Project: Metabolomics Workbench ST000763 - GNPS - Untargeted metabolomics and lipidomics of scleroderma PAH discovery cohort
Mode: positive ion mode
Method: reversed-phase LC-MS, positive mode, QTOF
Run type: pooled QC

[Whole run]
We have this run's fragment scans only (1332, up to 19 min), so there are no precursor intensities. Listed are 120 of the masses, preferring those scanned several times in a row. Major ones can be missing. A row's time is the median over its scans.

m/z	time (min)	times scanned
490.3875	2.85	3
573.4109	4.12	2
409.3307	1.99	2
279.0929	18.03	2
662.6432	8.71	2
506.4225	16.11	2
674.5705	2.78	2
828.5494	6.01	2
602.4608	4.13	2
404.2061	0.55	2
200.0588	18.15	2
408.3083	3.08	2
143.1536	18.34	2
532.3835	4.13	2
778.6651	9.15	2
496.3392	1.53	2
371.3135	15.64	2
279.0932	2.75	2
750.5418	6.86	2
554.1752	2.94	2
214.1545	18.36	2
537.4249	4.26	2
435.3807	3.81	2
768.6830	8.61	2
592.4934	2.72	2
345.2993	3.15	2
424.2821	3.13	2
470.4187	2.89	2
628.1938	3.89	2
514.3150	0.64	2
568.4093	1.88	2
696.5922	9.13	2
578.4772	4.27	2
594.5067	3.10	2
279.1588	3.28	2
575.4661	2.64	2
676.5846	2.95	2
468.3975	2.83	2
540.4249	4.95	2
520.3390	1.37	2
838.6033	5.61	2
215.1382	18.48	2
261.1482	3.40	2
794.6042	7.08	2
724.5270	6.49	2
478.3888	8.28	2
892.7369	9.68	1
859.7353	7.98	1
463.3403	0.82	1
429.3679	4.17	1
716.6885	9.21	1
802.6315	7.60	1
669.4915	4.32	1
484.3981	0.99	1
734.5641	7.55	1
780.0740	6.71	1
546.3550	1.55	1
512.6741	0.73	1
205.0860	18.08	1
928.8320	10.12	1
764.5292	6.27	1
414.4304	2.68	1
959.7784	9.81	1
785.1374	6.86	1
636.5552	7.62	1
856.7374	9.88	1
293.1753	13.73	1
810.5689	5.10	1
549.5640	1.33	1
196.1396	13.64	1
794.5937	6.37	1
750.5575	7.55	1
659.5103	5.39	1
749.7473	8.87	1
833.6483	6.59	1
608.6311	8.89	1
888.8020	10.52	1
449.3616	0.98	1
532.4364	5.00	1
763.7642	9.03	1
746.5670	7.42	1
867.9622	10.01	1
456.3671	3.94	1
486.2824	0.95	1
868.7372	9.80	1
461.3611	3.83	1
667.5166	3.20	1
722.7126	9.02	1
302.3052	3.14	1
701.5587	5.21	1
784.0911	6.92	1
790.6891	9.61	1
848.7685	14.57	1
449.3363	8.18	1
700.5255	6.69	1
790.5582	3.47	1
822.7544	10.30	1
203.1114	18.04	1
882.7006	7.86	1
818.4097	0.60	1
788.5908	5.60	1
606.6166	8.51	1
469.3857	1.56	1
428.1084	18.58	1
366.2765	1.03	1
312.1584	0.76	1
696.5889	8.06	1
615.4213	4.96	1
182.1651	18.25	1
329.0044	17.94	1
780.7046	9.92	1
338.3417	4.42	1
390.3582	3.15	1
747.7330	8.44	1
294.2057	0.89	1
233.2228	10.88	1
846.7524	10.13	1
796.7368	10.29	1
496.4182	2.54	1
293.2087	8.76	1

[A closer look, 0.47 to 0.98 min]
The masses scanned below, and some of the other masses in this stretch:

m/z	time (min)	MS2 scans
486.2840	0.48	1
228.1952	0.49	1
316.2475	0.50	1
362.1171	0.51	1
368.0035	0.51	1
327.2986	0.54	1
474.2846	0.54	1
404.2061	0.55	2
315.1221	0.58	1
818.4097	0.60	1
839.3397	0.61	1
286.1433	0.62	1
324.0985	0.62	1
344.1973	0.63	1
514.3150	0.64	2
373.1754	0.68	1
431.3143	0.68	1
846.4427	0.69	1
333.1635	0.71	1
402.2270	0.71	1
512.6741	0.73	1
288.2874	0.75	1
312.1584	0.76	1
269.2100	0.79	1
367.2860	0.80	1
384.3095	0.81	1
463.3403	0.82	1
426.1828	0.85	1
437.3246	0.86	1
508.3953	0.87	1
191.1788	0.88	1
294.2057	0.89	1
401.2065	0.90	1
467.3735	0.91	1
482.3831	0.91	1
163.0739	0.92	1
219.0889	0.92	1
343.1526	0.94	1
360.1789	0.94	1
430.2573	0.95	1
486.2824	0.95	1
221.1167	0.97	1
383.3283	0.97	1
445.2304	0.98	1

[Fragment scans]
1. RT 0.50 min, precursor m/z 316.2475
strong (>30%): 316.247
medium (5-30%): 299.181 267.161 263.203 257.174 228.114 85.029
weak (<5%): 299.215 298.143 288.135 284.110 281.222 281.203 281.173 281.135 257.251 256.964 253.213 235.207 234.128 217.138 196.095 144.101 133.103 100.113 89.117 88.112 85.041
acylcarnitine; CAR 10:0; C17H33NO4; [M+H]+.
Peaks:
m/z 316.247 precursor
m/z 257.174 C14H25O4+ (C3H9N lost)
m/z 235.207 C16H27O+
m/z 100.113 C6H14N+
m/z 88.112 C5H14N+
m/z 85.029 C4H5O2+

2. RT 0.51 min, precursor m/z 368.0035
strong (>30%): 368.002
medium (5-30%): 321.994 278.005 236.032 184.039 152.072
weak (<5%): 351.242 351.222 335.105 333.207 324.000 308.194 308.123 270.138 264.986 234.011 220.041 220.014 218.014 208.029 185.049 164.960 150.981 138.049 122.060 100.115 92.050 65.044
By mass alone: 152.072 C8H10NO2+, 92.050 C6H6N+.

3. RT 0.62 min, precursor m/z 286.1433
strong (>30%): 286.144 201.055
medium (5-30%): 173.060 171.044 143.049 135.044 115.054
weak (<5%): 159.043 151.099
C17H19NO3, seen as [M+H]+. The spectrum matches Piperine, O=C(C=CC=Cc1ccc2c(c1)OCO2)N1CCCCC1 (MSI level 2). Class: Alkaloids and derivatives.
Peaks:
m/z 286.144 precursor
m/z 201.055 C12H9O3+ from *C(=O)C=CC=Cc1ccc2c(c1)OCO2
m/z 173.060 C11H9O2+ from *C=CC=Cc1ccc2c(c1)OCO2
m/z 171.044 C11H7O2+
m/z 143.049 C10H7O+
m/z 135.044 C8H7O2+
m/z 115.054 C9H7+

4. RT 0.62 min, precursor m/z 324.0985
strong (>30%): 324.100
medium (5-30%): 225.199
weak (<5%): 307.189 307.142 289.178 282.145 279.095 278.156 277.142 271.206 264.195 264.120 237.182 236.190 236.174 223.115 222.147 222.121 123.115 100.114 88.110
Elutes with scan 3, and together they fit one molecule, C17H19NO3, as [M+H]+ there and [M+K]+ here. That would make the ion C17H19KNO3+.

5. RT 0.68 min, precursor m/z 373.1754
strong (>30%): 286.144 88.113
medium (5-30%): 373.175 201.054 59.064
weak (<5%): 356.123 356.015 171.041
Best ion formula, uncertain: C20H25N2O5+. (p = 0.56).
Peaks:
m/z 373.175 precursor
m/z 286.144 C17H20NO3+ (C3H5NO2 lost)
m/z 201.054 C12H9O3+
m/z 88.113 C5H14N+

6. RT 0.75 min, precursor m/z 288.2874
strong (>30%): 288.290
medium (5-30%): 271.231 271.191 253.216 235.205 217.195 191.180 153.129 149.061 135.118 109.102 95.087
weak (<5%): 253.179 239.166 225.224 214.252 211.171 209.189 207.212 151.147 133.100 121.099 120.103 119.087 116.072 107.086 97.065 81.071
Best ion formula, uncertain: C17H38NO2+.

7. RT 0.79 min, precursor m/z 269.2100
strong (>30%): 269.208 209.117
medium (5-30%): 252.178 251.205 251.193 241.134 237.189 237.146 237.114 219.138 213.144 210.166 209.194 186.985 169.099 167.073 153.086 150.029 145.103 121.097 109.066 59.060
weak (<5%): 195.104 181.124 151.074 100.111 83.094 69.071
By mass alone: 59.060 C2H7N2+.

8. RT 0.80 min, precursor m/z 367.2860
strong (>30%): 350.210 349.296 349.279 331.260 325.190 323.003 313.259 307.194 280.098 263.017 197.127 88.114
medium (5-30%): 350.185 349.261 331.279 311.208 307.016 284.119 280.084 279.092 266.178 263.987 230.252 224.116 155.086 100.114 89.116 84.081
By mass alone: 155.086 C12H11+, 84.081 C5H10N+. Often a marker: 84.081 (lysine or pipecolate immonium); isomers are possible.

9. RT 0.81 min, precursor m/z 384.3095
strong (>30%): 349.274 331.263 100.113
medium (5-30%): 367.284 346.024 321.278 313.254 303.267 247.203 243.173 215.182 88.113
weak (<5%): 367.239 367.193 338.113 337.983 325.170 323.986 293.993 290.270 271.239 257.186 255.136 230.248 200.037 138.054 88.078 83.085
Ion formula C22H42NO4+; adduct and structure open. (p = 0.99).
Peaks:
m/z 367.284 C22H39O4+ (NH3 lost)
m/z 349.274 C22H37O3+ (H2O + NH3 lost)
m/z 331.263 C22H35O2+ (2 H2O + NH3 lost)
m/z 321.278 C21H37O2+ (CH5NO2 lost)
m/z 313.254 C22H33O+
m/z 303.267 C21H35O+
m/z 230.248 C14H32NO+
m/z 83.085 C6H11+

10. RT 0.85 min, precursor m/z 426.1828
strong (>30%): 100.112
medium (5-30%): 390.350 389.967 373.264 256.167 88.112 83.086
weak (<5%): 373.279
By mass alone: 100.112 C6H14N+, 88.112 C5H14N+, 83.086 C6H11+. Ranked ion formulas (unconfirmed): C23H28N3O3S+ 0.15; C24H29NO4P+ 0.09.

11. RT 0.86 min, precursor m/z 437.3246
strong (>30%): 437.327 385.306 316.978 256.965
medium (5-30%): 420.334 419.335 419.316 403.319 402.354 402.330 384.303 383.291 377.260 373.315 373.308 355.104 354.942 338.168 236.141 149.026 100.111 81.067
Losses from the precursor: H2O to 419.316. By mass alone: 100.111 C6H14N+.

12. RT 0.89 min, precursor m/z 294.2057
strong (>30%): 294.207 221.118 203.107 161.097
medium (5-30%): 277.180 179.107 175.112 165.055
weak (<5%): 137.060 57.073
Ion formula C17H28NO3+; adduct and structure open. (p = 1.00). Likely class: Benzene and substituted derivatives.
Peaks:
m/z 294.207 precursor
m/z 277.180 C17H25O3+ (NH3 lost)
m/z 221.118 C13H17O3+ (C4H11N lost)
m/z 179.107 C11H15O2+
m/z 175.112 C12H15O+
m/z 165.055 C9H9O3+
m/z 161.097 C11H13O+

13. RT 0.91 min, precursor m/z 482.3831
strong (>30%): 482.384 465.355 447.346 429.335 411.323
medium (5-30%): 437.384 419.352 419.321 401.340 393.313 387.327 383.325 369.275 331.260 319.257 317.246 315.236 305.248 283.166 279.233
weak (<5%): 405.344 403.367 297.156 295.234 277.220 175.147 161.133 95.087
Best ion formula, uncertain: C28H52NO5+. This ion alone may not settle the call. (p = 0.88).
Peaks:
m/z 482.384 precursor
m/z 447.346 C28H47O4+ (H2O + NH3 lost)
m/z 429.335 C28H45O3+ (2 H2O + NH3 lost)
m/z 419.352 C27H47O3+ (CH5NO2 lost)
m/z 401.340 C27H45O2+
m/z 387.327 C26H43O2+
m/z 305.248 C20H33O2+
m/z 279.233 C18H31O2+
m/z 161.133 C12H17+
m/z 95.087 C7H11+

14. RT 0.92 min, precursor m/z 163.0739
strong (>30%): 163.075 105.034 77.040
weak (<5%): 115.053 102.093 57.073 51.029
Ion formula C10H11O2+; adduct and structure open. (p = 1.00).
Structure candidates, most likely first:
32% Allyl benzoate, C=CCOC(=O)c1ccccc1 as [M+H]+
7% Benzoylacetone, CC(=O)CC(=O)c1ccccc1 as [M+H]+
4% cyclopropyl benzoate, O=C(OC1CC1)c1ccccc1 as [M+H]+
3% 3-hydroxypropyl benzoate, O=C(OCCCO)c1ccccc1 as [M+H-H2O]+
3% 2-hydroxypropyl benzoate, CC(O)COC(=O)c1ccccc1 as [M+H-H2O]+
51% other
Peaks:
m/z 163.075 precursor
m/z 105.034 C7H5O+ (C3H6O lost)
m/z 77.040 C6H5+ (C4H6O2 lost)

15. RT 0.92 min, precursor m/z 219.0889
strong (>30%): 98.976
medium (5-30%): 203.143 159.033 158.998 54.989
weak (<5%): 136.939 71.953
Likely metal adduct ion. (p = 0.71)

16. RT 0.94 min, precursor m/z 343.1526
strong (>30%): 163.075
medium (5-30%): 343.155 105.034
Tentatively Di(propylene glycol) dibenzoate, CC(COCC(C)OC(=O)c1ccccc1)OC(=O)c1ccccc1 (C20H22O5, [M+H]+). (p = 0.69). Likely class: Benzene and substituted derivatives.
Structure candidates for C20H22O5 [M+H]+, most likely first:
69% Di(propylene glycol) dibenzoate, CC(COCC(C)OC(=O)c1ccccc1)OC(=O)c1ccccc1
9% 2-(2-benzoyloxypropoxy)propyl benzoate, CC(COC(=O)c1ccccc1)OCC(C)OC(=O)c1ccccc1
8% 3-(3-benzoyloxypropoxy)propyl benzoate, O=C(OCCCOCCCOC(=O)c1ccccc1)c1ccccc1
8% 2-(1-benzoyloxypropan-2-yloxy)propyl benzoate, CC(COC(=O)c1ccccc1)OC(C)COC(=O)c1ccccc1
6% other
Peaks:
m/z 343.155 precursor
m/z 163.075 C10H11O2+
m/z 105.034 C7H5O+

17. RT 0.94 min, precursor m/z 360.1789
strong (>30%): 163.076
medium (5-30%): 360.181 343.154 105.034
Appears at about the same time as scan 16, and the two masses fit one molecule, C20H22O5, as [M+H]+ there and [M+NH4]+ here. [M+NH4]+ of C20H22O5; a weak lead is Di(propylene glycol) dibenzoate, CC(COCC(C)OC(=O)c1ccccc1)OC(=O)c1ccccc1 or something close to it. (p = 0.58).
Structure candidates for C20H22O5 [M+NH4]+, most likely first:
40% Di(propylene glycol) dibenzoate, CC(COCC(C)OC(=O)c1ccccc1)OC(=O)c1ccccc1
8% 3-(3-benzoyloxypropoxy)propyl benzoate, O=C(OCCCOCCCOC(=O)c1ccccc1)c1ccccc1
4% 2-(2-benzoyloxypropoxy)propyl benzoate, CC(COC(=O)c1ccccc1)OCC(C)OC(=O)c1ccccc1
3% 2-(1-benzoyloxypropan-2-yloxy)propyl benzoate, CC(COC(=O)c1ccccc1)OC(C)COC(=O)c1ccccc1
45% other
Peaks:
m/z 360.181 precursor
m/z 343.154 C20H23O5+ (NH3 lost)
m/z 163.076 C10H11O2+
m/z 105.034 C7H5O+

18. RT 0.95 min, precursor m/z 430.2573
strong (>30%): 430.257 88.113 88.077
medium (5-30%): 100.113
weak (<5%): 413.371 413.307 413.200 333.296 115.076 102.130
Ranked ion formulas (unconfirmed): C25H36NO5+ 0.62. Assuming C25H36NO5+: assigned ions: 115.076 C6H11O2+, 88.113 C5H14N+, 88.077 C4H10NO+.

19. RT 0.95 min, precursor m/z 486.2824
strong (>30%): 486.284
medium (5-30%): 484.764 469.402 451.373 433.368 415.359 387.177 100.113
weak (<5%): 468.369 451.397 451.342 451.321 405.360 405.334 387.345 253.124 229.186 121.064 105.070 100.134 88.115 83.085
By mass alone: 105.070 C8H9+, 83.085 C6H11+.

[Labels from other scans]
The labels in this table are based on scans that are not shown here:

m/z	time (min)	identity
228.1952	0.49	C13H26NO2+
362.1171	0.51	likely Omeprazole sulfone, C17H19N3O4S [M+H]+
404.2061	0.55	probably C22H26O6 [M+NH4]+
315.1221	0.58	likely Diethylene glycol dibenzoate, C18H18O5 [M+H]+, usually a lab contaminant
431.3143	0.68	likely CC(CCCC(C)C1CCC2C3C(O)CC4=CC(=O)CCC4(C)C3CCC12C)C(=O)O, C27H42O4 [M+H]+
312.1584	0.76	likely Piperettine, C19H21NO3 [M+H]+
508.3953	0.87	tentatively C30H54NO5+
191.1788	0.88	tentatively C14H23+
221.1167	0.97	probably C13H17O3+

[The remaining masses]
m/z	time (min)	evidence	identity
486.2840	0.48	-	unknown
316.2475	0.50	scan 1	CAR 10:0, C17H33NO4 [M+H]+
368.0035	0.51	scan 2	unknown
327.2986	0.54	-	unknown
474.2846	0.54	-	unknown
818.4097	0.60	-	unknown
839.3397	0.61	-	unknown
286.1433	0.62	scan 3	putatively Piperine, C17H19NO3 [M+H]+
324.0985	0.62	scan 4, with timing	probably [M+K]+ of the molecule that gives 286.1433 (putatively Piperine)
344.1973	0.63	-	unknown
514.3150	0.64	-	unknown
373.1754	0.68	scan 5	tentatively C20H25N2O5+
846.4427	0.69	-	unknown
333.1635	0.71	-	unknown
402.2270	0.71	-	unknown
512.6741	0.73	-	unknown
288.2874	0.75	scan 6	tentatively C17H38NO2+
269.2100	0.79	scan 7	unknown
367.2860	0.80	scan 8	unknown
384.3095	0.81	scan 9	C22H42NO4+
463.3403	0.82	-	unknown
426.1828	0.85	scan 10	unknown
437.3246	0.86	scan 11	unknown
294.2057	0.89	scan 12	C17H28NO3+
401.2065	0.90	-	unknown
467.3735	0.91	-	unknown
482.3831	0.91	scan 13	tentatively C28H52NO5+
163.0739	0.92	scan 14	C10H11O2+
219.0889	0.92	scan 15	probably a metal adduct ion
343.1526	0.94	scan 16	tentatively Di(propylene glycol) dibenzoate, C20H22O5 [M+H]+, usually a lab contaminant
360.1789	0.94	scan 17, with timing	probably [M+NH4]+ of the molecule that gives 343.1526 (tentatively Di(propylene glycol) dibenzoate), usually a lab contaminant
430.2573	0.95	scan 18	unknown
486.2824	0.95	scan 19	unknown
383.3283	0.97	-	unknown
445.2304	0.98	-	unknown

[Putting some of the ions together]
- At 0.62 min, 2 masses probably come from one molecule, putatively Piperine (C17H19NO3): 286.1433 [M+H]+ and 324.0985 [M+K]+.
- At 0.94 min, 2 masses probably come from one molecule, tentatively Di(propylene glycol) dibenzoate (C20H22O5), usually a lab contaminant: 343.1526 [M+H]+ and 360.1789 [M+NH4]+.